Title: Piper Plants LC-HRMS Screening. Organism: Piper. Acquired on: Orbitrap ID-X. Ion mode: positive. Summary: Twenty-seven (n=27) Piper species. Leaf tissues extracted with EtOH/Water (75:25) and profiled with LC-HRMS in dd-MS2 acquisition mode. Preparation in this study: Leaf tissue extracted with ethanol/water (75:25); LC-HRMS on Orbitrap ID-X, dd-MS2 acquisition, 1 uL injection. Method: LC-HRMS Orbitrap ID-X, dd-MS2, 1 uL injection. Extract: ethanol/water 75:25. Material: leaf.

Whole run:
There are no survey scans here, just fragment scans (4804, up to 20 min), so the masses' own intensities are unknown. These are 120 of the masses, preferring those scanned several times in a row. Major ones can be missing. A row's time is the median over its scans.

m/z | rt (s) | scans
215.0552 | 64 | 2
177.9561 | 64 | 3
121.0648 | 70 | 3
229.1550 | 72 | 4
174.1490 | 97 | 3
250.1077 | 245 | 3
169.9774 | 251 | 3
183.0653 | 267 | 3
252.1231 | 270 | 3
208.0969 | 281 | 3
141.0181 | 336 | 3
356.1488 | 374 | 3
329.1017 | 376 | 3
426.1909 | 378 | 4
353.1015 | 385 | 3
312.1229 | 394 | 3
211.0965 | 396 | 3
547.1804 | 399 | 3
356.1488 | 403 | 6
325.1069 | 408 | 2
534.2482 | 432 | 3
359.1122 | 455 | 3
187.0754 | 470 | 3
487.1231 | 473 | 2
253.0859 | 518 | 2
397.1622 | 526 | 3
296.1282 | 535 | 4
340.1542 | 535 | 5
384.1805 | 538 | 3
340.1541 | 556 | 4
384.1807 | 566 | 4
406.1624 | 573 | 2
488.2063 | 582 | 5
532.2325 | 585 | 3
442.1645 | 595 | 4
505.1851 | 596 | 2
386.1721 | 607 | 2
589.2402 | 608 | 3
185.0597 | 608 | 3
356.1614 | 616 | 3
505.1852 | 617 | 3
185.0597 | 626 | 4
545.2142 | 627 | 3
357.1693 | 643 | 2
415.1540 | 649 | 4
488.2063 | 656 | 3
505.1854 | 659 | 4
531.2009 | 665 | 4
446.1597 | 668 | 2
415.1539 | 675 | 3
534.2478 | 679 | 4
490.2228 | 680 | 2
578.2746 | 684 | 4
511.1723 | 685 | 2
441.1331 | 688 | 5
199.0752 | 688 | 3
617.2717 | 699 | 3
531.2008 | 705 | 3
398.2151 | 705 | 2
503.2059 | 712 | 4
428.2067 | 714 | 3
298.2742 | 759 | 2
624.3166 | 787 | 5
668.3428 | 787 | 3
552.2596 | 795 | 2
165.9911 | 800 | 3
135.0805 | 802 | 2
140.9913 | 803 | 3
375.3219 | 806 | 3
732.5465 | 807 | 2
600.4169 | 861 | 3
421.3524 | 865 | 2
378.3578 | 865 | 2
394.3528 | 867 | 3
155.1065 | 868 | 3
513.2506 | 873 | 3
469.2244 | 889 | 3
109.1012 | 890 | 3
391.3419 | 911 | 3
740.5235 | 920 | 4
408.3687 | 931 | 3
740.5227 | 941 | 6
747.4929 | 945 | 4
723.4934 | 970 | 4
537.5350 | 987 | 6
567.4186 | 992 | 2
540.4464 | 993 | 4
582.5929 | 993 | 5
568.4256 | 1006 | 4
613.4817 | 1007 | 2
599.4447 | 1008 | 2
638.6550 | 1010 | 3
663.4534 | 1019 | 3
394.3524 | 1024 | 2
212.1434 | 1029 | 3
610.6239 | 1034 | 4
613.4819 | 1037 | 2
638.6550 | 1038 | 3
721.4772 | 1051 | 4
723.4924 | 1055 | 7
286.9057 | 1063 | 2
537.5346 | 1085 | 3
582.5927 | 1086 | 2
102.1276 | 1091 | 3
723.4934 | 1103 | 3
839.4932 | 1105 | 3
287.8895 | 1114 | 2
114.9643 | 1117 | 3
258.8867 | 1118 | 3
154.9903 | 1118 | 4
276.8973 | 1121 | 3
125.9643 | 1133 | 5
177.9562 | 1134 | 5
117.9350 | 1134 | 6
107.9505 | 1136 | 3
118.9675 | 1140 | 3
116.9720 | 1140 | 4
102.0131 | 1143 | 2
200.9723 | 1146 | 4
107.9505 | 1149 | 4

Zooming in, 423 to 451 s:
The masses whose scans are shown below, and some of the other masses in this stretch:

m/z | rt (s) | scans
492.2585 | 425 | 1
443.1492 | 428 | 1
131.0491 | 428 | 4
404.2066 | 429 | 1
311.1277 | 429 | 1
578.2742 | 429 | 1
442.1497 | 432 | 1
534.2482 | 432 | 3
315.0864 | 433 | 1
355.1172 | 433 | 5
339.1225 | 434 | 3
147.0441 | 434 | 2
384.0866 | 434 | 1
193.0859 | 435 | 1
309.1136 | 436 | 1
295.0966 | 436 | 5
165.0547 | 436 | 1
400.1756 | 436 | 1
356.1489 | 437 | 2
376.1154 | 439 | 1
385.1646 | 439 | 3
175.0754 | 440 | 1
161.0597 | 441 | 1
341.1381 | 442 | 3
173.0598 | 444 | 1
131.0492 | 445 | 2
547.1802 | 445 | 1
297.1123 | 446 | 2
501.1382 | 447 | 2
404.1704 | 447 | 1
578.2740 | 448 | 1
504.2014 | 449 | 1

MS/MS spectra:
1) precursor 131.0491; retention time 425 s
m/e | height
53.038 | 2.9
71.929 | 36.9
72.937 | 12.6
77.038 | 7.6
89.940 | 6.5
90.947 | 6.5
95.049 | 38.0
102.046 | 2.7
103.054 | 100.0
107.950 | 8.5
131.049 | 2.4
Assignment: Composition C9H7O+; not identified further. Estimated probability 1.00.
Annotated peaks: 131.049: C9H7O+ precursor; 103.054: C8H7+; 77.038: C6H5+

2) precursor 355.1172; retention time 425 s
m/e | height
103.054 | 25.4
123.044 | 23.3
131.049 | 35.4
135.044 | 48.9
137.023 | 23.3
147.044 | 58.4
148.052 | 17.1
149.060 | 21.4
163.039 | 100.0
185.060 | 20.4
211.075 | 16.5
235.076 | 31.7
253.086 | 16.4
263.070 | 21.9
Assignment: C20H19O6+; most likely C20H18O6 as [M+H]+. No structure assigned. Estimated probability 0.72.
Annotated peaks: 263.070: C17H11O3+; 253.086: C16H13O3+; 235.076: C16H11O2+; 211.075: C14H11O2+; 185.060: C12H9O2+; 163.039: C9H7O3+; 149.060: C9H9O2+; 148.052: C9H8O2+•; 147.044: C9H7O2+; 137.023: C7H5O3+; 135.044: C8H7O2+; 131.049: C9H7O+; 123.044: C7H7O2+; 103.054: C8H7+

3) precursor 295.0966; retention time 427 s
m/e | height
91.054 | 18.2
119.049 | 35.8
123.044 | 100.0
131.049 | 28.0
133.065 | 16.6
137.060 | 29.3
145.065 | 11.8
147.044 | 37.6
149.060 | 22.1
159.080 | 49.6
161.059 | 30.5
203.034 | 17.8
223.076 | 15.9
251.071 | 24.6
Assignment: Tentative composition C18H15O4+. Estimated probability 0.65.
Annotated peaks: 251.071: C16H11O3+; 203.034: C11H7O4+; 161.059: C10H9O2+; 159.080: C11H11O+; 149.060: C9H9O2+; 147.044: C9H7O2+; 145.065: C10H9O+; 137.060: C8H9O2+; 133.065: C9H9O+; 131.049: C9H7O+; 123.044: C7H7O2+; 119.049: C8H7O+; 91.054: C7H7+

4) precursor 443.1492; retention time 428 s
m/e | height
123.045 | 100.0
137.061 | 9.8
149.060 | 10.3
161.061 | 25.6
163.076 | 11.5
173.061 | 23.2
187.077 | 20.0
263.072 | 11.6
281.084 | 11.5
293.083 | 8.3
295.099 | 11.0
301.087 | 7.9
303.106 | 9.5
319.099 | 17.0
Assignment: Tentative composition C27H23O6+. This ion alone may not settle the call.

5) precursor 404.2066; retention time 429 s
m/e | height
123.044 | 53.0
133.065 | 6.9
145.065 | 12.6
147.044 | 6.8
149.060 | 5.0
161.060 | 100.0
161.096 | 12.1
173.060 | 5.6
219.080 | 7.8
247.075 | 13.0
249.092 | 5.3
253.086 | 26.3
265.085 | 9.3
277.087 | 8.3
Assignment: C22H30NO6+; most likely C22H26O6 as [M+NH4]+. No structure assigned. Estimated probability 0.92.
Annotated peaks: 219.080: C16H11O+; 173.060: C11H9O2+; 161.096: C11H13O+; 161.060: C10H9O2+; 149.060: C9H9O2+; 147.044: C9H7O2+; 145.065: C10H9O+; 133.065: C9H9O+; 123.044: C7H7O2+

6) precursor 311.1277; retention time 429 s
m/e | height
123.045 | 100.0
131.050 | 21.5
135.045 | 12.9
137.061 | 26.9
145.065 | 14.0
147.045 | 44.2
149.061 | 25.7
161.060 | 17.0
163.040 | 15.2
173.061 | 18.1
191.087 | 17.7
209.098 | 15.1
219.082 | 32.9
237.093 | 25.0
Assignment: Tentative composition C19H19O4+. The call may need more than this one scan.

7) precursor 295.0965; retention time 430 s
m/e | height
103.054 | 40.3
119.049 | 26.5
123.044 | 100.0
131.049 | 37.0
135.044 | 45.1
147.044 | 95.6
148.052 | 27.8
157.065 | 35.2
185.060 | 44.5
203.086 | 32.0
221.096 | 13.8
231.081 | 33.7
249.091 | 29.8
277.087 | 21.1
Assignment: Composition C18H15O4+; not identified further. Estimated probability 1.00.
Annotated peaks: 249.091: C17H13O2+; 221.096: C16H13O+; 203.086: C16H11+; 185.060: C12H9O2+; 157.065: C11H9O+; 148.052: C9H8O2+•; 147.044: C9H7O2+; 135.044: C8H7O2+; 131.049: C9H7O+; 123.044: C7H7O2+; 119.049: C8H7O+; 103.054: C8H7+

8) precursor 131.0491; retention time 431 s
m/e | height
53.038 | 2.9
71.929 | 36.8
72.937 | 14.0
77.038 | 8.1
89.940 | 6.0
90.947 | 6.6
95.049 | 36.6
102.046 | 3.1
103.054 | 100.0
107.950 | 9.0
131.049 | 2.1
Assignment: Composition C9H7O+; not identified further. Estimated probability 1.00.
Annotated peaks: 131.049: C9H7O+ precursor; 103.054: C8H7+; 77.038: C6H5+

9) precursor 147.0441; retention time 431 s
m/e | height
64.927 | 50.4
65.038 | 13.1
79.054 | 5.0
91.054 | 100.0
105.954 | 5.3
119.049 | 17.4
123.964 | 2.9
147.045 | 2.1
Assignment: Composition C9H7O2+; not identified further. Estimated probability 1.00.
Annotated peaks: 147.045: C9H7O2+ precursor; 119.049: C8H7O+; 91.054: C7H7+; 65.038: C5H5+

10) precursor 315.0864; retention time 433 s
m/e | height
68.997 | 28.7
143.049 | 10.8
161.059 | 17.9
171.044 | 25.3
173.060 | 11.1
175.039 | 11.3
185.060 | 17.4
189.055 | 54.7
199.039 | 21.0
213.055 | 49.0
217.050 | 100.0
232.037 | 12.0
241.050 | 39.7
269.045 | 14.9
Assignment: Composition C17H15O6+; not identified further. Estimated probability 0.93.
Annotated peaks: 269.045: C15H9O5+; 232.037: C12H8O5+•; 217.050: C12H9O4+; 213.055: C13H9O3+; 199.039: C12H7O3+; 189.055: C11H9O3+; 185.060: C12H9O2+; 175.039: C10H7O3+; 173.060: C11H9O2+; 171.044: C11H7O2+; 161.059: C10H9O2+; 143.049: C10H7O+; 68.997: C3HO2+

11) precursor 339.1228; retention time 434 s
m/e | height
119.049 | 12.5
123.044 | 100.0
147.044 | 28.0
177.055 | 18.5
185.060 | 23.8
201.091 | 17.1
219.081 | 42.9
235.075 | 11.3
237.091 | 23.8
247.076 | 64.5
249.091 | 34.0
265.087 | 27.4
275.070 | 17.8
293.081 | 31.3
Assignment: Composition C20H19O5+; not identified further. Estimated probability 0.98.
Annotated peaks: 275.070: C18H11O3+; 249.091: C17H13O2+; 237.091: C16H13O2+; 235.075: C16H11O2+; 219.081: C16H11O+; 201.091: C13H13O2+; 185.060: C12H9O2+; 177.055: C10H9O3+; 147.044: C9H7O2+; 123.044: C7H7O2+; 119.049: C8H7O+

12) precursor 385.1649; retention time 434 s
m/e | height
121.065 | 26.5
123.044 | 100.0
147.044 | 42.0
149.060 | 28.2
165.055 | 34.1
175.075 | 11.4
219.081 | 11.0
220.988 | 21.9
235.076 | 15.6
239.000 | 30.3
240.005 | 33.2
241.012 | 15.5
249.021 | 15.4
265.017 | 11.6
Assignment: Composition C22H25O6+; not identified further. Estimated probability 0.94.
Annotated peaks: 175.075: C11H11O2+; 165.055: C9H9O3+; 149.060: C9H9O2+; 147.044: C9H7O2+; 123.044: C7H7O2+; 121.065: C8H9O+

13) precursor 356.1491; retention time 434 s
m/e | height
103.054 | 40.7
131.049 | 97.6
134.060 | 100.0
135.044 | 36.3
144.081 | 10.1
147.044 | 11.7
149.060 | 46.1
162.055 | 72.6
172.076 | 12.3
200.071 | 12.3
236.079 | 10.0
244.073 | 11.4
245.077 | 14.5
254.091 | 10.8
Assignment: Tentative composition C20H22NO5+. Estimated probability 0.83.
Annotated peaks: 244.073: C14H12O4+•; 200.071: C12H10NO2+; 172.076: C11H10NO+; 162.055: C9H8NO2+; 149.060: C9H9O2+; 147.044: C9H7O2+; 144.081: C10H10N+; 135.044: C8H7O2+; 134.060: C8H8NO+; 131.049: C9H7O+; 103.054: C8H7+

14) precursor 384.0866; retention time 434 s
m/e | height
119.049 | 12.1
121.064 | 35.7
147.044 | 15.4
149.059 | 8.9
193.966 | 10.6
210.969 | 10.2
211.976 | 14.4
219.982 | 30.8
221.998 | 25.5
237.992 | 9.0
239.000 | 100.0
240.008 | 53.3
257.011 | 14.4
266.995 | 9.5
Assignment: Candidate ion formulas, none certain: C15H18N3O7S+, score 0.12. Fragments with one fitting formula: 121.064 C8H9O+.

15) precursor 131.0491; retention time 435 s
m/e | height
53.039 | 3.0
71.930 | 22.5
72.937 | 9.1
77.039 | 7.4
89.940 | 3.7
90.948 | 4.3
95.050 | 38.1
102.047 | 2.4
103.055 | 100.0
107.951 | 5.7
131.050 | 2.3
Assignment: Composition C9H7O+; not identified further. Estimated probability 1.00.
Annotated peaks: 131.050: C9H7O+ precursor; 103.055: C8H7+; 77.039: C6H5+

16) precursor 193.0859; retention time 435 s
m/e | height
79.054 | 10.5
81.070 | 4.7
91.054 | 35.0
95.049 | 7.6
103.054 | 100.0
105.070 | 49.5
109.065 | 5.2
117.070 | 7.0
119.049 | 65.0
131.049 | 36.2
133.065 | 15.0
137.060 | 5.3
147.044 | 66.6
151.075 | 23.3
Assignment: Composition C11H13O3+; not identified further. Estimated probability 1.00.
Annotated peaks: 151.075: C9H11O2+; 147.044: C9H7O2+; 137.060: C8H9O2+; 133.065: C9H9O+; 131.049: C9H7O+; 119.049: C8H7O+; 117.070: C9H9+; 109.065: C7H9O+; 105.070: C8H9+; 103.054: C8H7+; 95.049: C6H7O+; 91.054: C7H7+; 81.070: C6H9+; 79.054: C6H7+

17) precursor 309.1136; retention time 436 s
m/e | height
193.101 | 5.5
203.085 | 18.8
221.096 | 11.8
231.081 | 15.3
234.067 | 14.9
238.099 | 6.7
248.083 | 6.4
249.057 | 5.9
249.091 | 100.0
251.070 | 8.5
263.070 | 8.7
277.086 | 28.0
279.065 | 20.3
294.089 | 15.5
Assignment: Composition C19H17O4+; not identified further. Estimated probability 1.00.
Annotated peaks: 279.065: C17H11O4+; 277.086: C18H13O3+; 263.070: C17H11O3+; 251.070: C16H11O3+; 249.091: C17H13O2+; 234.067: C16H10O2+•; 231.081: C17H11O+; 221.096: C16H13O+; 203.085: C16H11+; 193.101: C15H13+

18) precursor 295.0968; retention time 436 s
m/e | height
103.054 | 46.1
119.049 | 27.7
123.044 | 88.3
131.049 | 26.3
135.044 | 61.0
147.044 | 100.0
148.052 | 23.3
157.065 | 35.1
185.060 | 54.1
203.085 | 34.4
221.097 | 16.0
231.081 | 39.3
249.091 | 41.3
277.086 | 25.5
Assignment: Composition C18H15O4+; not identified further. Estimated probability 0.99.
Annotated peaks: 249.091: C17H13O2+; 231.081: C17H11O+; 221.097: C16H13O+; 203.085: C16H11+; 185.060: C12H9O2+; 157.065: C11H9O+; 148.052: C9H8O2+•; 147.044: C9H7O2+; 135.044: C8H7O2+; 131.049: C9H7O+; 123.044: C7H7O2+; 119.049: C8H7O+; 103.054: C8H7+

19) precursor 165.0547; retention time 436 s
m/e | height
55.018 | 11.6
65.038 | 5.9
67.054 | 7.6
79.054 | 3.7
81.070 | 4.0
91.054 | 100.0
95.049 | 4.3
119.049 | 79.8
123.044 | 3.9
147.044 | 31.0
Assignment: Composition C9H9O3+; not identified further. Estimated probability 1.00. Class: Cinnamic acids and derivatives.
Annotated peaks: 147.044: C9H7O2+; 119.049: C8H7O+; 95.049: C6H7O+; 91.054: C7H7+; 81.070: C6H9+; 67.054: C5H7+; 65.038: C5H5+; 55.018: C3H3O+

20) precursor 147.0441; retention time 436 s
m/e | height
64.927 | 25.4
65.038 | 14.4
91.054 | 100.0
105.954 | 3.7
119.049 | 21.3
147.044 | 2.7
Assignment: Composition C9H7O2+; not identified further. Estimated probability 1.00.
Annotated peaks: 147.044: C9H7O2+ precursor; 119.049: C8H7O+; 91.054: C7H7+; 65.038: C5H5+

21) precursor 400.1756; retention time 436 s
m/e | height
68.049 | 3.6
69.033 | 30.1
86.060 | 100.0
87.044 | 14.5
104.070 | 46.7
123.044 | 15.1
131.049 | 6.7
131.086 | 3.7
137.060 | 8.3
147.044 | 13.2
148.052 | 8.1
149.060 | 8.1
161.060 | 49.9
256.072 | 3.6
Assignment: C22H26NO6+; most likely C22H25NO6 as [M+H]+. No structure assigned. Estimated probability 0.81.
Annotated peaks: 161.060: C10H9O2+; 149.060: C9H9O2+; 147.044: C9H7O2+; 137.060: C8H9O2+; 131.049: C9H7O+; 123.044: C7H7O2+; 104.070: C4H10NO2+; 87.044: C4H7O2+; 86.060: C4H8NO+; 69.033: C4H5O+

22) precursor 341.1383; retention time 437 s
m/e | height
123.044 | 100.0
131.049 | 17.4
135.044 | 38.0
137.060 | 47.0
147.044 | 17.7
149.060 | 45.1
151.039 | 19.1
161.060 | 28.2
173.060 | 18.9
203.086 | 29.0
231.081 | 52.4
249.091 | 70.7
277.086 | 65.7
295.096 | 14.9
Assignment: Composition C20H21O5+; not identified further. Estimated probability 0.93.
Annotated peaks: 295.096: C18H15O4+; 249.091: C17H13O2+; 231.081: C17H11O+; 203.086: C16H11+; 173.060: C11H9O2+; 161.060: C10H9O2+; 151.039: C8H7O3+; 149.060: C9H9O2+; 147.044: C9H7O2+; 137.060: C8H9O2+; 135.044: C8H7O2+; 131.049: C9H7O+; 123.044: C7H7O2+

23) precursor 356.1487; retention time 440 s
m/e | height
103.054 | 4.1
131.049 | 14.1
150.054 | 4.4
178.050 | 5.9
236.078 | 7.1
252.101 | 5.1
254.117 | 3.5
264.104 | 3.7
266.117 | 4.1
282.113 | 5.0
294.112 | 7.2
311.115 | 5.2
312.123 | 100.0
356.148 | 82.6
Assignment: Tentative composition C20H22NO5+. A better scan would help confirm this. Estimated probability 0.77.
Annotated peaks: 356.148: C20H22NO5+ precursor; 312.123: C18H18NO4+; 294.112: C18H16NO3+; 266.117: C17H16NO2+; 252.101: C16H14NO2+; 178.050: C9H8NO3+; 150.054: C8H8NO2+; 131.049: C9H7O+; 103.054: C8H7+

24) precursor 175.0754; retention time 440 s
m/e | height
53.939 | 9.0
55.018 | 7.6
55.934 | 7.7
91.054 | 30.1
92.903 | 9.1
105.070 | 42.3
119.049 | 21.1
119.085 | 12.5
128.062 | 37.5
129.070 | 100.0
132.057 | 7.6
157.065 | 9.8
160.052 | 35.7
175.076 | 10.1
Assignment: Composition C11H11O2+; not identified further. Estimated probability 1.00.
Annotated peaks: 175.076: C11H11O2+ precursor; 160.052: C10H8O2+•; 157.065: C11H9O+; 129.070: C10H9+; 128.062: C10H8+•; 119.085: C9H11+; 119.049: C8H7O+; 105.070: C8H9+; 91.054: C7H7+; 55.018: C3H3O+

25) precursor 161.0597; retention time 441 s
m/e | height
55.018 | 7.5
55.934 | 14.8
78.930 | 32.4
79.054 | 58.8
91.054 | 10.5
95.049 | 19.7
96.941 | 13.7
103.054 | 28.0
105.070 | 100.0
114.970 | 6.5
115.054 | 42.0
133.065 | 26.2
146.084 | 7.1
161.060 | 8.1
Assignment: Composition C10H9O2+; not identified further. Estimated probability 1.00.
Annotated peaks: 161.060: C10H9O2+ precursor; 133.065: C9H9O+; 115.054: C9H7+; 105.070: C8H9+; 103.054: C8H7+; 95.049: C6H7O+; 91.054: C7H7+; 79.054: C6H7+; 55.018: C3H3O+

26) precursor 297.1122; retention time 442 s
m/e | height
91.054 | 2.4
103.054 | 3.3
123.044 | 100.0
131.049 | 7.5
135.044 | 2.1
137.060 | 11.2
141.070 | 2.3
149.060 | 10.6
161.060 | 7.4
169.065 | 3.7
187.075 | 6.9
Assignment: Composition C18H17O4+; not identified further. Estimated probability 1.00.
Annotated peaks: 187.075: C12H11O2+; 161.060: C10H9O2+; 149.060: C9H9O2+; 137.060: C8H9O2+; 131.049: C9H7O+; 123.044: C7H7O2+

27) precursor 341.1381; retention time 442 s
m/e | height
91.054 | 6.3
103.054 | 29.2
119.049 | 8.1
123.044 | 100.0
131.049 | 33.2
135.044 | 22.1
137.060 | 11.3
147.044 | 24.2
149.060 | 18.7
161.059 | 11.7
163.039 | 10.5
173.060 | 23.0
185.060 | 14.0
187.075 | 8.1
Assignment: Composition C20H21O5+; not identified further. Estimated probability 1.00.
Annotated peaks: 187.075: C12H11O2+; 185.060: C12H9O2+; 173.060: C11H9O2+; 163.039: C9H7O3+; 161.059: C10H9O2+; 149.060: C9H9O2+; 147.044: C9H7O2+; 137.060: C8H9O2+; 135.044: C8H7O2+; 131.049: C9H7O+; 123.044: C7H7O2+; 119.049: C8H7O+; 103.054: C8H7+; 91.054: C7H7+

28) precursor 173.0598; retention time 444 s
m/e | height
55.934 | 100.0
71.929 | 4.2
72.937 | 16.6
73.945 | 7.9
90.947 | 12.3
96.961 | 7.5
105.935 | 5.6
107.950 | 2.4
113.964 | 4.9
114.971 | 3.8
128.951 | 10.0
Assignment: Tentative composition C11H9O2+. This ion alone may not settle the call. Much of the strong signal is not assigned to this ion.

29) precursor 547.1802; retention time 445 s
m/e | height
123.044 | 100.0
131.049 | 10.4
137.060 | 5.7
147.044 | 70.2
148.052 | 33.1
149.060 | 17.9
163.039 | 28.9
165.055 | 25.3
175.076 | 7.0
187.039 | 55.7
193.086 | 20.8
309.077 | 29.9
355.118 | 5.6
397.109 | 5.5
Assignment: Composition C27H31O12+; not identified further. Estimated probability 0.93.
Annotated peaks: 355.118: C20H19O6+; 193.086: C11H13O3+; 187.039: C11H7O3+; 175.076: C11H11O2+; 165.055: C9H9O3+; 163.039: C9H7O3+; 149.060: C9H9O2+; 148.052: C9H8O2+•; 147.044: C9H7O2+; 137.060: C8H9O2+; 131.049: C9H7O+; 123.044: C7H7O2+

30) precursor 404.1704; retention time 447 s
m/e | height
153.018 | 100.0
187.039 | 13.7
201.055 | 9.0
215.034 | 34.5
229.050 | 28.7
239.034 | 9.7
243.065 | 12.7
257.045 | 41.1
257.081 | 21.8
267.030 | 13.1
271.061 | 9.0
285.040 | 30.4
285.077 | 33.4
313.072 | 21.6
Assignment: Tentative composition C21H26NO7+. Estimated probability 0.75.
Annotated peaks: 285.077: C19H11NO2+•; 257.081: C15H13O4+; 243.065: C14H11O4+; 215.034: C12H7O4+; 201.055: C12H9O3+; 187.039: C11H7O3+; 153.018: C7H5O4+

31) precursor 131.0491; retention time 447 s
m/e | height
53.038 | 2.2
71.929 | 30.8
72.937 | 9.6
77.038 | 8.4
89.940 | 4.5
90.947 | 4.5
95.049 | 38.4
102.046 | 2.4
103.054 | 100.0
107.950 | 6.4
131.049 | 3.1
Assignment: Composition C9H7O+; not identified further. Estimated probability 1.00.
Annotated peaks: 131.049: C9H7O+ precursor; 103.054: C8H7+; 77.038: C6H5+

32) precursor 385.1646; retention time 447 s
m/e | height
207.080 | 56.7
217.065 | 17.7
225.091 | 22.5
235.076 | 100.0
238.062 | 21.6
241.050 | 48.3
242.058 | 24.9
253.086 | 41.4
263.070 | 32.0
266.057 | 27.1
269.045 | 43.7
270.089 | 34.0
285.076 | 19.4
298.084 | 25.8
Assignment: C22H25O6+; most likely C22H24O6 as [M+H]+. No structure assigned. Estimated probability 0.97.
Annotated peaks: 298.084: C17H14O5+•; 285.076: C16H13O5+; 270.089: C16H14O4+•; 269.045: C15H9O5+; 266.057: C16H10O4+•; 253.086: C16H13O3+; 242.058: C14H10O4+•; 241.050: C14H9O4+; 238.062: C15H10O3+•; 235.076: C16H11O2+; 225.091: C15H13O2+; 207.080: C15H11O+

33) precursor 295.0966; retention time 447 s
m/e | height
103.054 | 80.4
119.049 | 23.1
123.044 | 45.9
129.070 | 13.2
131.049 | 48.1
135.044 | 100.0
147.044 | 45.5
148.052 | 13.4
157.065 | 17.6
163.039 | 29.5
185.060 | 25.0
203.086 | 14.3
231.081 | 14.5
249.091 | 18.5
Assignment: Composition C18H15O4+; not identified further. Estimated probability 0.99.
Annotated peaks: 249.091: C17H13O2+; 231.081: C17H11O+; 203.086: C16H11+; 185.060: C12H9O2+; 163.039: C9H7O3+; 157.065: C11H9O+; 148.052: C9H8O2+•; 147.044: C9H7O2+; 135.044: C8H7O2+; 131.049: C9H7O+; 129.070: C10H9+; 123.044: C7H7O2+; 119.049: C8H7O+; 103.054: C8H7+

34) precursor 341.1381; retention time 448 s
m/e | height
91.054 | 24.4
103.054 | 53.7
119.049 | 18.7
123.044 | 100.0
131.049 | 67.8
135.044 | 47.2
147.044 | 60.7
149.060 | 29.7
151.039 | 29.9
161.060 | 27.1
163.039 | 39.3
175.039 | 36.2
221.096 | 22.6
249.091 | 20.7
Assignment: Composition C20H21O5+; not identified further. Estimated probability 1.00.
Annotated peaks: 249.091: C17H13O2+; 221.096: C16H13O+; 175.039: C10H7O3+; 163.039: C9H7O3+; 161.060: C10H9O2+; 151.039: C8H7O3+; 149.060: C9H9O2+; 147.044: C9H7O2+; 135.044: C8H7O2+; 131.049: C9H7O+; 123.044: C7H7O2+; 119.049: C8H7O+; 103.054: C8H7+; 91.054: C7H7+

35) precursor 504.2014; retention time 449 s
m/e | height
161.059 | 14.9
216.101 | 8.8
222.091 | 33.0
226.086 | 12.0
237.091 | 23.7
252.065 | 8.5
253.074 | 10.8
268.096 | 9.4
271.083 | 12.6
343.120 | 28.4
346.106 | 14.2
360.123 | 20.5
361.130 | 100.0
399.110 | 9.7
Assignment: Candidate ion formulas, none certain: C29H30NO7+, score 0.89. If right, neutral C29H29NO7, [M+H]+. Under C29H30NO7+: assigned ions: 360.123 C22H18NO4+, 346.106 C21H16NO4+, 268.096 C16H14NO3+, 252.065 C15H10NO3+, 237.091 C16H13O2+, 226.086 C14H12NO2+, 222.091 C15H12NO+, 216.101 C13H14NO2+, 161.059 C10H9O2+.

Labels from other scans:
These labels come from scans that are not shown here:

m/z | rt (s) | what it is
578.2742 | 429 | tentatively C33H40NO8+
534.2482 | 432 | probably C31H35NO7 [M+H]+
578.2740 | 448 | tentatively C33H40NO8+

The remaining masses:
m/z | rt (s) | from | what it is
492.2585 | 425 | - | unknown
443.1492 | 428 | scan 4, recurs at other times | tentatively C27H23O6+ (perhaps background, or a peak's tail)
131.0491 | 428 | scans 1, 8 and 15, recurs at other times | C9H7O+ (perhaps background, or a peak's tail)
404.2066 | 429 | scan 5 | probably C22H26O6 [M+NH4]+
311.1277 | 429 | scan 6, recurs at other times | tentatively C19H19O4+ (perhaps background, or a peak's tail)
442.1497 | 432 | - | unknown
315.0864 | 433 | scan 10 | C17H15O6+
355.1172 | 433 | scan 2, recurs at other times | probably C20H18O6 [M+H]+ (perhaps background, or a peak's tail)
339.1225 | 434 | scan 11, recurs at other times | C20H19O5+ (perhaps background, or a peak's tail)
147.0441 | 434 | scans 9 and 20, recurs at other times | C9H7O2+ (perhaps background, or a peak's tail)
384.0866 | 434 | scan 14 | unknown
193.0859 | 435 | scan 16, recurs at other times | C11H13O3+ (perhaps background, or a peak's tail)
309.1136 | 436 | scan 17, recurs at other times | C19H17O4+ (perhaps background, or a peak's tail)
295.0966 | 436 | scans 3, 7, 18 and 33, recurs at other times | tentatively C18H15O4+ (perhaps background, or a peak's tail)
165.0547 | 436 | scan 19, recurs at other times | C9H9O3+ (perhaps background, or a peak's tail)
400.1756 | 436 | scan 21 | probably C22H25NO6 [M+H]+
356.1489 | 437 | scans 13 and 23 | tentatively C20H22NO5+
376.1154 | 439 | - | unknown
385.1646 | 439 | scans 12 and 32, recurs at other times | probably C22H24O6 [M+H]+ (perhaps background, or a peak's tail)
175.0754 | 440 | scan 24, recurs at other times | C11H11O2+ (perhaps background, or a peak's tail)
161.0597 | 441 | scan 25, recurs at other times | C10H9O2+ (perhaps background, or a peak's tail)
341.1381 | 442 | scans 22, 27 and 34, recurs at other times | C20H21O5+ (perhaps background, or a peak's tail)
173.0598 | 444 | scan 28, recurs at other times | tentatively C11H9O2+ (the spectrum may be mixed) (perhaps background, or a peak's tail)
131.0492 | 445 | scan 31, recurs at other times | C9H7O+ (perhaps background, or a peak's tail)
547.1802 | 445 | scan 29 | C27H31O12+
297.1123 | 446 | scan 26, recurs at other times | C18H17O4+ (perhaps background, or a peak's tail)
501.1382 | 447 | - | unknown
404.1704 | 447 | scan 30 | tentatively C21H26NO7+
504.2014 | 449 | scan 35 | unknown